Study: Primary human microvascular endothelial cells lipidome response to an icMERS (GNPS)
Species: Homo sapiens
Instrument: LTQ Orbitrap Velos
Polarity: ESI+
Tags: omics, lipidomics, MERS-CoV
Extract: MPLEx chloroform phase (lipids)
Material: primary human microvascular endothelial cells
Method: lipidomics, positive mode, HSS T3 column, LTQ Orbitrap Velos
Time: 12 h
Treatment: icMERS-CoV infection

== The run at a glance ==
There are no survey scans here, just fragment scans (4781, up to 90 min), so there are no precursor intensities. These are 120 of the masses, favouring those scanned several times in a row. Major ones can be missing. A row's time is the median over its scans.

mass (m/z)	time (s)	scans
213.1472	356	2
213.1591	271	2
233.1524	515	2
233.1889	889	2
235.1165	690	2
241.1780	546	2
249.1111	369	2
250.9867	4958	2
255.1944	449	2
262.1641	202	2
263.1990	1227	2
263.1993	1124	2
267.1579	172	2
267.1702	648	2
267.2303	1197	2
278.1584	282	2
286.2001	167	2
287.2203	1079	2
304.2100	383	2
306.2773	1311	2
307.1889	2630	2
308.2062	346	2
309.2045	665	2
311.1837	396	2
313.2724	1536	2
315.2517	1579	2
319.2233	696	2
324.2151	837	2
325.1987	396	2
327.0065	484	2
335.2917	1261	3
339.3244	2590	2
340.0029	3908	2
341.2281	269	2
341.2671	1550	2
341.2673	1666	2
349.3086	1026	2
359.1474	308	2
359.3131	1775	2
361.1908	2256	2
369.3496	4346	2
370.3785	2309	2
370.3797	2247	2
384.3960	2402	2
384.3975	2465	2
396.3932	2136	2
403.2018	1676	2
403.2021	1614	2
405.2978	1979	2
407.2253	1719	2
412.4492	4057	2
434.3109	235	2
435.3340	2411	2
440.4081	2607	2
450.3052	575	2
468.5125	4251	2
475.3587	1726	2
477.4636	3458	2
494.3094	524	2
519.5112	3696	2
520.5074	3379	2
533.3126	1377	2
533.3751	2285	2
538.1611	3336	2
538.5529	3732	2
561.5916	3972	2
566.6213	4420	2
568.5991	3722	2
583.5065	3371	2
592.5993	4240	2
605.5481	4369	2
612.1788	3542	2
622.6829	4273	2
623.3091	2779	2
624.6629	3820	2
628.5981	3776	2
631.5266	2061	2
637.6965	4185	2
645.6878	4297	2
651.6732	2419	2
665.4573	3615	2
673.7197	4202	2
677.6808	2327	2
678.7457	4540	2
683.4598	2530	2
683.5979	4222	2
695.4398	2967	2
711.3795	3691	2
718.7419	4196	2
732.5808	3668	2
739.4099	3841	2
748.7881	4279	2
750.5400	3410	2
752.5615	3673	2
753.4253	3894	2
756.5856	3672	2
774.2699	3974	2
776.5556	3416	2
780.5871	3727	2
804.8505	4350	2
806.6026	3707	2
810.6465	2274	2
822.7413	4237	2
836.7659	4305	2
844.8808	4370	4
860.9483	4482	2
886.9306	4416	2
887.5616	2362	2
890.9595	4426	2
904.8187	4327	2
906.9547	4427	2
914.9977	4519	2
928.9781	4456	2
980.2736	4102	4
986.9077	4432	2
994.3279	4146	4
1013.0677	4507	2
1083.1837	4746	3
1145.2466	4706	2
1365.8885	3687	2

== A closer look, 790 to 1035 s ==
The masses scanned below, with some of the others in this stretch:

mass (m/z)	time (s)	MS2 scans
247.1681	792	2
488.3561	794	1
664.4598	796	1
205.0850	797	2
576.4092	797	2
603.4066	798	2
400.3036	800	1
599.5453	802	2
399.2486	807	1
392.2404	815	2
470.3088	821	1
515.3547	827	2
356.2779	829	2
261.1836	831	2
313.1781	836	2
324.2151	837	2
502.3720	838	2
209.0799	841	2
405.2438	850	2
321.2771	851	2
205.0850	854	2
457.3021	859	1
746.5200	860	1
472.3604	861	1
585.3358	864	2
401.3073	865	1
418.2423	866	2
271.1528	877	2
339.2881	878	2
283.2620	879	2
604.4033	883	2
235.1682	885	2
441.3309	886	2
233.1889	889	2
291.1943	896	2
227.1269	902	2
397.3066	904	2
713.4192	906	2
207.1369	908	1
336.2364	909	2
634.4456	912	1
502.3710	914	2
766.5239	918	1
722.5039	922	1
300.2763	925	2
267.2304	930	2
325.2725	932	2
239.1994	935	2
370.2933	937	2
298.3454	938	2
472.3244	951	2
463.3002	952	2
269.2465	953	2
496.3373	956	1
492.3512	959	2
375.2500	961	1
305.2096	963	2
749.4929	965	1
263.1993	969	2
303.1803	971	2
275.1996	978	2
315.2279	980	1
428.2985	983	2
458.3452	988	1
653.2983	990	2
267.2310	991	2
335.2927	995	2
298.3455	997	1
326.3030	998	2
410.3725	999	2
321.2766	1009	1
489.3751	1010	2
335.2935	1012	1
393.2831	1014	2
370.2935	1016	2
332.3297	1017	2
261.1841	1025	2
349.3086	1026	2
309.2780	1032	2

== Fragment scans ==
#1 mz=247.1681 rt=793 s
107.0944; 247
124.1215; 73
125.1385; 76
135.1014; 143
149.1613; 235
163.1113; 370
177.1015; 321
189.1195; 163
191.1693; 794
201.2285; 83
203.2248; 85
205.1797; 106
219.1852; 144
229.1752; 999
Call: Composition C16H23O2+; not identified further. This scan alone may not settle the call. Some main peaks are unassigned, so the spectrum may be mixed.

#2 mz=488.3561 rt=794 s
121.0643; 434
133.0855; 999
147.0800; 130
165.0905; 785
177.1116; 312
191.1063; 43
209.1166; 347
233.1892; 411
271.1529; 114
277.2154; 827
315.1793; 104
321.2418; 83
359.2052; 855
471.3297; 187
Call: [M+NH4]+ of C26H46O7, probably CC(C)(C)CC(C)(C)c1ccc(OCCOCCOCCOCCOCCOCCO)cc1. Confidence 0.73.
Candidates for C26H46O7 [M+NH4]+, with the chance of each: CC(C)(C)CC(C)(C)c1ccc(OCCOCCOCCOCCOCCOCCO)cc1 0.73 | none of these 0.27
Annotated peaks: 471.3297 C26H47O7+ (loss of NH3) | 359.2052 C18H31O7+ (*c1ccc(OCCOCCOCCOCCOCCOCCO)cc1) | 315.1793 C16H27O6+ | 271.1529 C14H23O5+ | 233.1892 C16H25O+ (*CCOc1ccc(C(C)(C)CC(C)(C)C)cc1) | 209.1166 C12H17O3+ | 191.1063 C12H15O2+ | 165.0905 C10H13O2+ | 147.0800 C10H11O+ | 121.0643 C8H9O+

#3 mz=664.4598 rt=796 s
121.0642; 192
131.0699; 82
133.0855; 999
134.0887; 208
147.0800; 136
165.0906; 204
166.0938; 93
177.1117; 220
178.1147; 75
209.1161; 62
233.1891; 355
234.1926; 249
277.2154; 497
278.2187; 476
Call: Tentatively Oxtoxynol-10, CC(C)(C)CC(C)(C)c1ccc(OCCOCCOCCOCCOCCOCCOCCOCCOCCOCCO)cc1 or a related isomer (C34H62O11, [M+NH4]+). Confidence 0.51.
Candidates for C34H62O11 [M+NH4]+, with the chance of each: Oxtoxynol-10, CC(C)(C)CC(C)(C)c1ccc(OCCOCCOCCOCCOCCOCCOCCOCCOCCOCCO)cc1 0.36 | CCCCCCCCc1ccc(OCCOCCOCCOCCOCCOCCOCCOCCOCCOCCO)cc1 0.08 | CCCCCC(C)(C)c1ccc(OCCOCCOCCOCCOCCOCCOCCOCCOCCOCCO)cc1 0.05 | none of these 0.51
Annotated peaks: 277.2154 C18H29O2+ | 233.1891 C16H25O+ | 209.1161 C12H17O3+ | 177.1117 C8H17O4+ | 165.0906 C10H13O2+ | 147.0800 C10H11O+ | 133.0855 C6H13O3+ | 131.0699 C6H11O3+ | 121.0642 C8H9O+

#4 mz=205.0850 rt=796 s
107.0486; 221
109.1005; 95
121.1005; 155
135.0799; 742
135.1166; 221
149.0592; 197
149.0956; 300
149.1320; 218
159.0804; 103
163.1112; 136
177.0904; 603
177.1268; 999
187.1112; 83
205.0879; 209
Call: Ion formula probably C12H13O3+. Confidence 0.71.
Annotated peaks: 177.0904 C11H13O2+ (loss of CO) | 159.0804 C11H11O+ (loss of CH2O2) | 149.0956 C10H13O+ (loss of C2O2) | 149.0592 C9H9O2+ (loss of C3H4O) | 135.0799 C9H11O+ (loss of C3H2O2) | 121.1005 C9H13+ (loss of C3O3) | 107.0486 C7H7O+ (loss of C5H6O2)

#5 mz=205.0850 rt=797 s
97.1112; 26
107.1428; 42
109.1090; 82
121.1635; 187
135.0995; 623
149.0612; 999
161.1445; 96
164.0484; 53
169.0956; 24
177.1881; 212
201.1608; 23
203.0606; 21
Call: Ion formula probably C12H13O3+. This scan alone may not settle the call.

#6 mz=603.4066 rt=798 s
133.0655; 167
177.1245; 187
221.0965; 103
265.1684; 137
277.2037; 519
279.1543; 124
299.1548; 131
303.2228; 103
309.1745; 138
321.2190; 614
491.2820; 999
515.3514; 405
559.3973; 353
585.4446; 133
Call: Ion formula probably C32H59O10+. This scan alone may not settle the call. Some main peaks are unassigned, so the spectrum may be mixed.

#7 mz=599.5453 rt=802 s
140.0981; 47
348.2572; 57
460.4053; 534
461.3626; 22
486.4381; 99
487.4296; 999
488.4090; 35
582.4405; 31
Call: Composition C35H67N8+; not identified further. This scan alone may not settle the call. Some main peaks are unassigned, so the spectrum may be mixed.

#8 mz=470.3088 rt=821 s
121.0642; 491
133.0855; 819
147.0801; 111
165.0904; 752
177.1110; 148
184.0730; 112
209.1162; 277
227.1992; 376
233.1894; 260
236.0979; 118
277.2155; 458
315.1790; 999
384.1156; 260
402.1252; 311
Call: Candidate ion formulas, none certain: C25H44NO7+, score 0.58. Assuming C25H44NO7+: assigned product ions: 315.1790 C16H27O6+, 277.2155 C18H29O2+, 233.1894 C16H25O+, 227.1992 C14H27O2+, 209.1162 C12H17O3+, 165.0904 C10H13O2+, 147.0801 C10H11O+, 121.0642 C8H9O+. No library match.

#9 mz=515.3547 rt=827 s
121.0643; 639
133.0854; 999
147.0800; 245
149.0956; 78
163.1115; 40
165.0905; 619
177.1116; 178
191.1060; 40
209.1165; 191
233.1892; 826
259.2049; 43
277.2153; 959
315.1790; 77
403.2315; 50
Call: Tentatively CC(C)(C)CC(C)(C)c1ccc(OCCOCCOCCOCCOCCOCCOCCO)cc1 (C28H50O8, [M+H]+). Confidence 0.67.
Candidates for C28H50O8 [M+H]+, with the chance of each: CC(C)(C)CC(C)(C)c1ccc(OCCOCCOCCOCCOCCOCCOCCO)cc1 0.67 | CCCCCCCCc1ccc(OCCOCCOCCOCCOCCOCCOCCO)cc1 0.03 | none of these 0.30
Annotated peaks: 403.2315 C20H35O8+ | 315.1790 C16H27O6+ | 277.2153 C18H29O2+ | 259.2049 C18H27O+ | 233.1892 C16H25O+ | 209.1165 C12H17O3+ | 191.1060 C12H15O2+ | 165.0905 C10H13O2+ | 149.0956 C10H13O+ | 147.0800 C10H11O+ | 121.0643 C8H9O+

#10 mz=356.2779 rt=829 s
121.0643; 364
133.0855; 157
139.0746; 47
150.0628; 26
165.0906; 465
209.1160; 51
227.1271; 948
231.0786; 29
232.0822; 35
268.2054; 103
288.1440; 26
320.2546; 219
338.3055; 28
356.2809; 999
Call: Candidate ion formulas, none certain: C20H38NO4+, score 0.76. Assuming C20H38NO4+: peaks explained: 268.2054 C19H26N+, 227.1271 C12H19O4+, 165.0906 C10H13O2+, 139.0746 C8H11O2+, 121.0643 C8H9O+. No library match.

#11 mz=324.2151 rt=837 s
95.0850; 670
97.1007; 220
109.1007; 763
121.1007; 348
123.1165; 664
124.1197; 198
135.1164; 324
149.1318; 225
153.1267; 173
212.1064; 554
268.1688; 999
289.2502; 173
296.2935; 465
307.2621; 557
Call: Ion formula probably C18H30NO4+. Confidence 0.77.
Annotated peaks: 153.1267 C10H17O+ | 149.1318 C11H17+ | 135.1164 C10H15+ | 123.1165 C9H15+ | 121.1007 C9H13+ | 109.1007 C8H13+ | 97.1007 C7H13+ | 95.0850 C7H11+

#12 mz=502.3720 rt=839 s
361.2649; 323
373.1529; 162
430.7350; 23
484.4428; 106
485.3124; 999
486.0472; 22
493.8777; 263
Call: Composition C27H52NO7+; not identified further. This scan alone may not settle the call. Some main peaks are unassigned, so the spectrum may be mixed.

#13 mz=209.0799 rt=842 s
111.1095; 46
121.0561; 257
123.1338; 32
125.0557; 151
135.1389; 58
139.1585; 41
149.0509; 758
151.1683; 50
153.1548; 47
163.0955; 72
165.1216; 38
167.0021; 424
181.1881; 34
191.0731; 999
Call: Ion formula probably C11H13O4+. This scan alone may not settle the call. Some main peaks are unassigned, so the spectrum may be mixed.

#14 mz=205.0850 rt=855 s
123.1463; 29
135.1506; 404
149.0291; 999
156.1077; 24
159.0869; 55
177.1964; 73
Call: Ion formula probably C12H13O3+. This scan alone may not settle the call. Some main peaks are unassigned, so the spectrum may be mixed.

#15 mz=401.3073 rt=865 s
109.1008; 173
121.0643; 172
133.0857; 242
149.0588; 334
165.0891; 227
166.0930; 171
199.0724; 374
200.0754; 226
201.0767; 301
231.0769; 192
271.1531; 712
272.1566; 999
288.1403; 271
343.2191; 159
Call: Composition C22H42NO5+; not identified further. The selected precursor is its M+1 isotope peak.

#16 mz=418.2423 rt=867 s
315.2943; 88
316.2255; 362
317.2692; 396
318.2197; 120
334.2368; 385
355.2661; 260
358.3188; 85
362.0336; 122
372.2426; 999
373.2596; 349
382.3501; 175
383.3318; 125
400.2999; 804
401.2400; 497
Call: Composition C21H32N5O4+; not identified further. This scan alone may not settle the call.

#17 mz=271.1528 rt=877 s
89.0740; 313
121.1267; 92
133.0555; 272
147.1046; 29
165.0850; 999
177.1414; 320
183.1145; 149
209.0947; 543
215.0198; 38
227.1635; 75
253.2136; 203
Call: Composition C14H23O5+; not identified further. This scan alone may not settle the call. Some main peaks are unassigned, so the spectrum may be mixed.

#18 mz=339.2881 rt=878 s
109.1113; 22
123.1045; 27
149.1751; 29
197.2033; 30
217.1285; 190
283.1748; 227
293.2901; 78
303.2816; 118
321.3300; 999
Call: Composition C21H39O3+; not identified further. This scan alone may not settle the call. Some main peaks are unassigned, so the spectrum may be mixed.

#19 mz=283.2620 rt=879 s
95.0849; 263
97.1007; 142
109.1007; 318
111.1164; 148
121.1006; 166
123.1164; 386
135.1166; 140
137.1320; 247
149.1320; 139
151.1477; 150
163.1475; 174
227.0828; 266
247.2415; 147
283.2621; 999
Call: Likely formula C18H34O2 ([M+H]+, ion C18H35O2+). Confidence 0.90.
Annotated peaks: 283.2621 precursor | 247.2415 C18H31+ (loss of 2 H2O) | 151.1477 C11H19+ | 149.1320 C11H17+ | 137.1320 C10H17+ | 135.1166 C10H15+ | 123.1164 C9H15+ | 121.1006 C9H13+ | 111.1164 C8H15+ | 109.1007 C8H13+ | 97.1007 C7H13+ | 95.0849 C7H11+

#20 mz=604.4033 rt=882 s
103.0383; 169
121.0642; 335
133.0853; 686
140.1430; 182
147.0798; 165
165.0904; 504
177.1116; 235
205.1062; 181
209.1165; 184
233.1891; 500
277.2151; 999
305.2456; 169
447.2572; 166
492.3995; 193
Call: Likely formula C31H54O10 ([M+NH4]+, ion C31H58NO10+). Confidence 0.82.
Candidates for C31H54O10 [M+NH4]+, with the chance of each: CCCCCCCCc1ccc(OCCOCCOCCOCCOCCOCCOCCOCCC(=O)O)cc1 0.07 | CC(C)(C)CC(C)(C)c1ccc(OCCOCCOCCOCCOCCOCCOCCOCCC(=O)O)cc1 (in silico) 0.03 | none of these 0.90
Annotated peaks: 447.2572 C22H39O9+ | 305.2456 C20H33O2+ | 277.2151 C18H29O2+ | 233.1891 C16H25O+ | 209.1165 C12H17O3+ | 205.1062 C9H17O5+ | 177.1116 C8H17O4+ | 165.0904 C10H13O2+ | 147.0798 C10H11O+ | 133.0853 C6H13O3+ | 121.0642 C8H9O+ | 103.0383 C4H7O3+

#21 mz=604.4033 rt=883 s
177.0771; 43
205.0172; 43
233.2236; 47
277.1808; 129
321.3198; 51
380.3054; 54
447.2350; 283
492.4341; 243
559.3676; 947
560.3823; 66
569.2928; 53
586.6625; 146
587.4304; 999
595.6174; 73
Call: Ion formula probably C31H58NO10+. This scan alone may not settle the call. Some main peaks are unassigned, so the spectrum may be mixed.

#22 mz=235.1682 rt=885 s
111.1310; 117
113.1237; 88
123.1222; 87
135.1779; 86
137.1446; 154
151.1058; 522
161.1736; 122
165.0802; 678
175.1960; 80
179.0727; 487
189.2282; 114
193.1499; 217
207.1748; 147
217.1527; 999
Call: Composition C15H23O2+; not identified further. This scan alone may not settle the call. Some main peaks are unassigned, so the spectrum may be mixed.

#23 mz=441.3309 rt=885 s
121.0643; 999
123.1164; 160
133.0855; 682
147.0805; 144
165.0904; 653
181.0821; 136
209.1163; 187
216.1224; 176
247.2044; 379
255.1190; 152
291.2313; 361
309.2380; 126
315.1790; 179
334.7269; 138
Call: Ion formula probably C24H45N2O5+. This ion alone may not settle the call. Confidence 0.51.
Annotated peaks: 309.2380 C14H33N2O5+ | 291.2313 C19H31O2+ | 247.2044 C17H27O+ | 216.1224 C10H18NO4+ | 209.1163 C12H17O3+ | 181.0821 C5H13N2O5+ | 165.0904 C10H13O2+ | 147.0805 C10H11O+ | 123.1164 C9H15+ | 121.0643 C8H9O+

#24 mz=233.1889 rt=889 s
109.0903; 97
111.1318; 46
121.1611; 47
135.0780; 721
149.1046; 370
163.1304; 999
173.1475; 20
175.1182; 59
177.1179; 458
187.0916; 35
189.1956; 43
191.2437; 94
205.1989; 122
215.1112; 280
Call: Composition C16H25O+; not identified further. This scan alone may not settle the call. Some main peaks are unassigned, so the spectrum may be mixed.

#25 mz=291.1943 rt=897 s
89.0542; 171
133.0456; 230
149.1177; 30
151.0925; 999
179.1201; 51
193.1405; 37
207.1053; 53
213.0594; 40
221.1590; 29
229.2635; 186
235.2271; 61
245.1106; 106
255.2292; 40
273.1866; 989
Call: Ion formula probably C18H27O3+. Some main peaks are unassigned, so the spectrum may be mixed.

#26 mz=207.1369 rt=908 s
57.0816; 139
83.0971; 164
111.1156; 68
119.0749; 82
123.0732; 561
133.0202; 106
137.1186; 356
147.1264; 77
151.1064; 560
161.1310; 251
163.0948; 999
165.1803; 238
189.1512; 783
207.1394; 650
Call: Losses from the precursor: CH2O2 to 161.1310. Small ions: 111.1156 C8H15+. Formula: undetermined. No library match.

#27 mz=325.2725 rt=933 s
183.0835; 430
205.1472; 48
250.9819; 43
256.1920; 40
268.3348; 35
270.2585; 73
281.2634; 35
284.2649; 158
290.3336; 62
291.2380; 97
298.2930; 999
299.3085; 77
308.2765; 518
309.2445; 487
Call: Ion formula probably C20H37O3+. This ion alone may not settle the call. Some main peaks are unassigned, so the spectrum may be mixed.

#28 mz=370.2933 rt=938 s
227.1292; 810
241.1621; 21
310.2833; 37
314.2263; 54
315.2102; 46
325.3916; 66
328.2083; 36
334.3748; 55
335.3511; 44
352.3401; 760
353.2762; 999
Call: Composition C21H40NO4+; not identified further. This scan alone may not settle the call. Some main peaks are unassigned, so the spectrum may be mixed.

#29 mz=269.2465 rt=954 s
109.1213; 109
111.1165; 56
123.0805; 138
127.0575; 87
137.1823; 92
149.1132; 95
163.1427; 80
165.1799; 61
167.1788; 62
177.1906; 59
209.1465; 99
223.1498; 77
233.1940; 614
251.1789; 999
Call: Ion formula probably C17H33O2+. Some main peaks are unassigned, so the spectrum may be mixed.

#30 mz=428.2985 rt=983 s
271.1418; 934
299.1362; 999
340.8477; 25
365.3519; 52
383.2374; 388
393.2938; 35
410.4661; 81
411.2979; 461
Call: Composition C23H42NO6+; not identified further. This scan alone may not settle the call. Confidence 0.96.
Annotated peaks: 411.2979 C23H41NO5+• | 271.1418 C13H21NO5+•

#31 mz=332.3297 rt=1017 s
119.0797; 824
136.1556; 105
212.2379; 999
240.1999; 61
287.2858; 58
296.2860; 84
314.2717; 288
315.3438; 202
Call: Ion formula probably C23H42N+.

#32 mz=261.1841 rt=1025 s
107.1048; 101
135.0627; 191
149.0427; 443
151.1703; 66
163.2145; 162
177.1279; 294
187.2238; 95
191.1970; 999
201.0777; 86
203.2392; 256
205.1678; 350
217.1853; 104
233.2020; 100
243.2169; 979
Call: Composition C17H25O2+; not identified further. This scan alone may not settle the call. Some main peaks are unassigned, so the spectrum may be mixed.

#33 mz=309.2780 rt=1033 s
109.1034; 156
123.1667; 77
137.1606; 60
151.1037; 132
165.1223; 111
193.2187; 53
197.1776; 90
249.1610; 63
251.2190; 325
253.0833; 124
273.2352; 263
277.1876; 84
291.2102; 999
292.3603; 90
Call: Ion formula probably C20H37O2+. Some main peaks are unassigned, so the spectrum may be mixed.

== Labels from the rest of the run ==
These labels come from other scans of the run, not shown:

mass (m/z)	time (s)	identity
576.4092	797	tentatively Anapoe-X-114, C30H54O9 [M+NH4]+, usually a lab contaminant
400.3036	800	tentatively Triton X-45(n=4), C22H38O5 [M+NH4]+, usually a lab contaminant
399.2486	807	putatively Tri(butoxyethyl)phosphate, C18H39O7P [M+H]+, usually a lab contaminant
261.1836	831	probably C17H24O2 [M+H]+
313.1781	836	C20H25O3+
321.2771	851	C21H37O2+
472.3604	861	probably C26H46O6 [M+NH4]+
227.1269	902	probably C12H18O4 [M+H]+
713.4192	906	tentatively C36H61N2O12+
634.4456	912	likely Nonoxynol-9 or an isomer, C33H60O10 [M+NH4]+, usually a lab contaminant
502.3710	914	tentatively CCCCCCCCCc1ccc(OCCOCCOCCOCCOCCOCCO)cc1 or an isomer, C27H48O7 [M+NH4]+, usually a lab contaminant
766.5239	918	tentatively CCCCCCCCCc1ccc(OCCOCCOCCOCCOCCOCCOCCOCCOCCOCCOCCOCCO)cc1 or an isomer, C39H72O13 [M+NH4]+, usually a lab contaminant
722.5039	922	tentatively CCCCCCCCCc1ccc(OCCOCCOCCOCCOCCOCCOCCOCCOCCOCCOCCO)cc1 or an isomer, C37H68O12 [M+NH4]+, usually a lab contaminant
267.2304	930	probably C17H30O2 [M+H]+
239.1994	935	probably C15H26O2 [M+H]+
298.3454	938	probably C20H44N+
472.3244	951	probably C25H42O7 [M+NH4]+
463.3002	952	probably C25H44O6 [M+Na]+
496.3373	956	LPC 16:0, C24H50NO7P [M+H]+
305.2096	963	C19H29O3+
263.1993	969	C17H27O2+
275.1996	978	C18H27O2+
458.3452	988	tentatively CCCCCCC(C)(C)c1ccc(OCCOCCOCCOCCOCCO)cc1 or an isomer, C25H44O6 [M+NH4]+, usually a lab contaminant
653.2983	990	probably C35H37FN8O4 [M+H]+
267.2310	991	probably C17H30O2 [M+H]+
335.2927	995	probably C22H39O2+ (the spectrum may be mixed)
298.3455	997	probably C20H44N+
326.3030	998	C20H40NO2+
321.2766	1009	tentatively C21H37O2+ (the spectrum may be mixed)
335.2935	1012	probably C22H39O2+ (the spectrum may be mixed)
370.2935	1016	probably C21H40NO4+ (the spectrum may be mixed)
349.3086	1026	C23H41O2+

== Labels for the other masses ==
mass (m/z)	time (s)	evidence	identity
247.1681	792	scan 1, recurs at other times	probably C16H23O2+ (the spectrum may be mixed) (perhaps background, or a peak's tail)
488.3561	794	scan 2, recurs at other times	likely CC(C)(C)CC(C)(C)c1ccc(OCCOCCOCCOCCOCCOCCO)cc1, C26H46O7 [M+NH4]+, usually a lab contaminant (perhaps background, or a peak's tail)
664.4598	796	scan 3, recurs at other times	tentatively Oxtoxynol-10 or an isomer, C34H62O11 [M+NH4]+, usually a lab contaminant (perhaps background, or a peak's tail)
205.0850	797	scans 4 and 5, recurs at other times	tentatively C12H13O3+ (perhaps background, or a peak's tail)
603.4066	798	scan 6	tentatively C32H59O10+ (the spectrum may be mixed)
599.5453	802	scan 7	probably C35H67N8+ (the spectrum may be mixed)
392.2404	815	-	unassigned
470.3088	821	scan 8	unassigned
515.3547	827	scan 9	tentatively CC(C)(C)CC(C)(C)c1ccc(OCCOCCOCCOCCOCCOCCOCCO)cc1, C28H50O8 [M+H]+, usually a lab contaminant
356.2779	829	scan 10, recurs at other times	unassigned (perhaps background, or a peak's tail)
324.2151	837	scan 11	tentatively C18H30NO4+
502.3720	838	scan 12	probably C27H52NO7+ (the spectrum may be mixed)
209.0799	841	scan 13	tentatively C11H13O4+ (the spectrum may be mixed)
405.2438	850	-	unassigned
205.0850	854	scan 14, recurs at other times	tentatively C12H13O3+ (the spectrum may be mixed) (perhaps background, or a peak's tail)
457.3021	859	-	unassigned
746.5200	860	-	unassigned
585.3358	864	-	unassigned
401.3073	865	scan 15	perhaps an isotope peak of C22H42NO5+
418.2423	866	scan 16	probably C21H32N5O4+
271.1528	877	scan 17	probably C14H23O5+ (the spectrum may be mixed)
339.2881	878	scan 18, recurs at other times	probably C21H39O3+ (the spectrum may be mixed) (perhaps background, or a peak's tail)
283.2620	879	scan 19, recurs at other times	probably C18H34O2 [M+H]+ (perhaps background, or a peak's tail)
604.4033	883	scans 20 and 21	probably C31H54O10 [M+NH4]+
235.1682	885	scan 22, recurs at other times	probably C15H23O2+ (the spectrum may be mixed) (perhaps background, or a peak's tail)
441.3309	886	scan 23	tentatively C24H45N2O5+
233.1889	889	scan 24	probably C16H25O+ (the spectrum may be mixed)
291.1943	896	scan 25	tentatively C18H27O3+ (the spectrum may be mixed)
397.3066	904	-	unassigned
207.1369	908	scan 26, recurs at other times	unassigned (perhaps background, or a peak's tail)
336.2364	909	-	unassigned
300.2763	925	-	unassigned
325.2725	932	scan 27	tentatively C20H37O3+ (the spectrum may be mixed)
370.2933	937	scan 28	probably C21H40NO4+ (the spectrum may be mixed)
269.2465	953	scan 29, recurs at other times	tentatively C17H33O2+ (the spectrum may be mixed) (perhaps background, or a peak's tail)
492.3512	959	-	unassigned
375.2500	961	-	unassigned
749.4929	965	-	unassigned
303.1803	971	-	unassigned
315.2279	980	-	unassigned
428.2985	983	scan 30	probably C23H42NO6+
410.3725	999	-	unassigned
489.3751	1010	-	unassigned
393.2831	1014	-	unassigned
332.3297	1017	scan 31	tentatively C23H42N+
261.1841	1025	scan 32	probably C17H25O2+ (the spectrum may be mixed)
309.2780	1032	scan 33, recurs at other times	tentatively C20H37O2+ (the spectrum may be mixed) (perhaps background, or a peak's tail)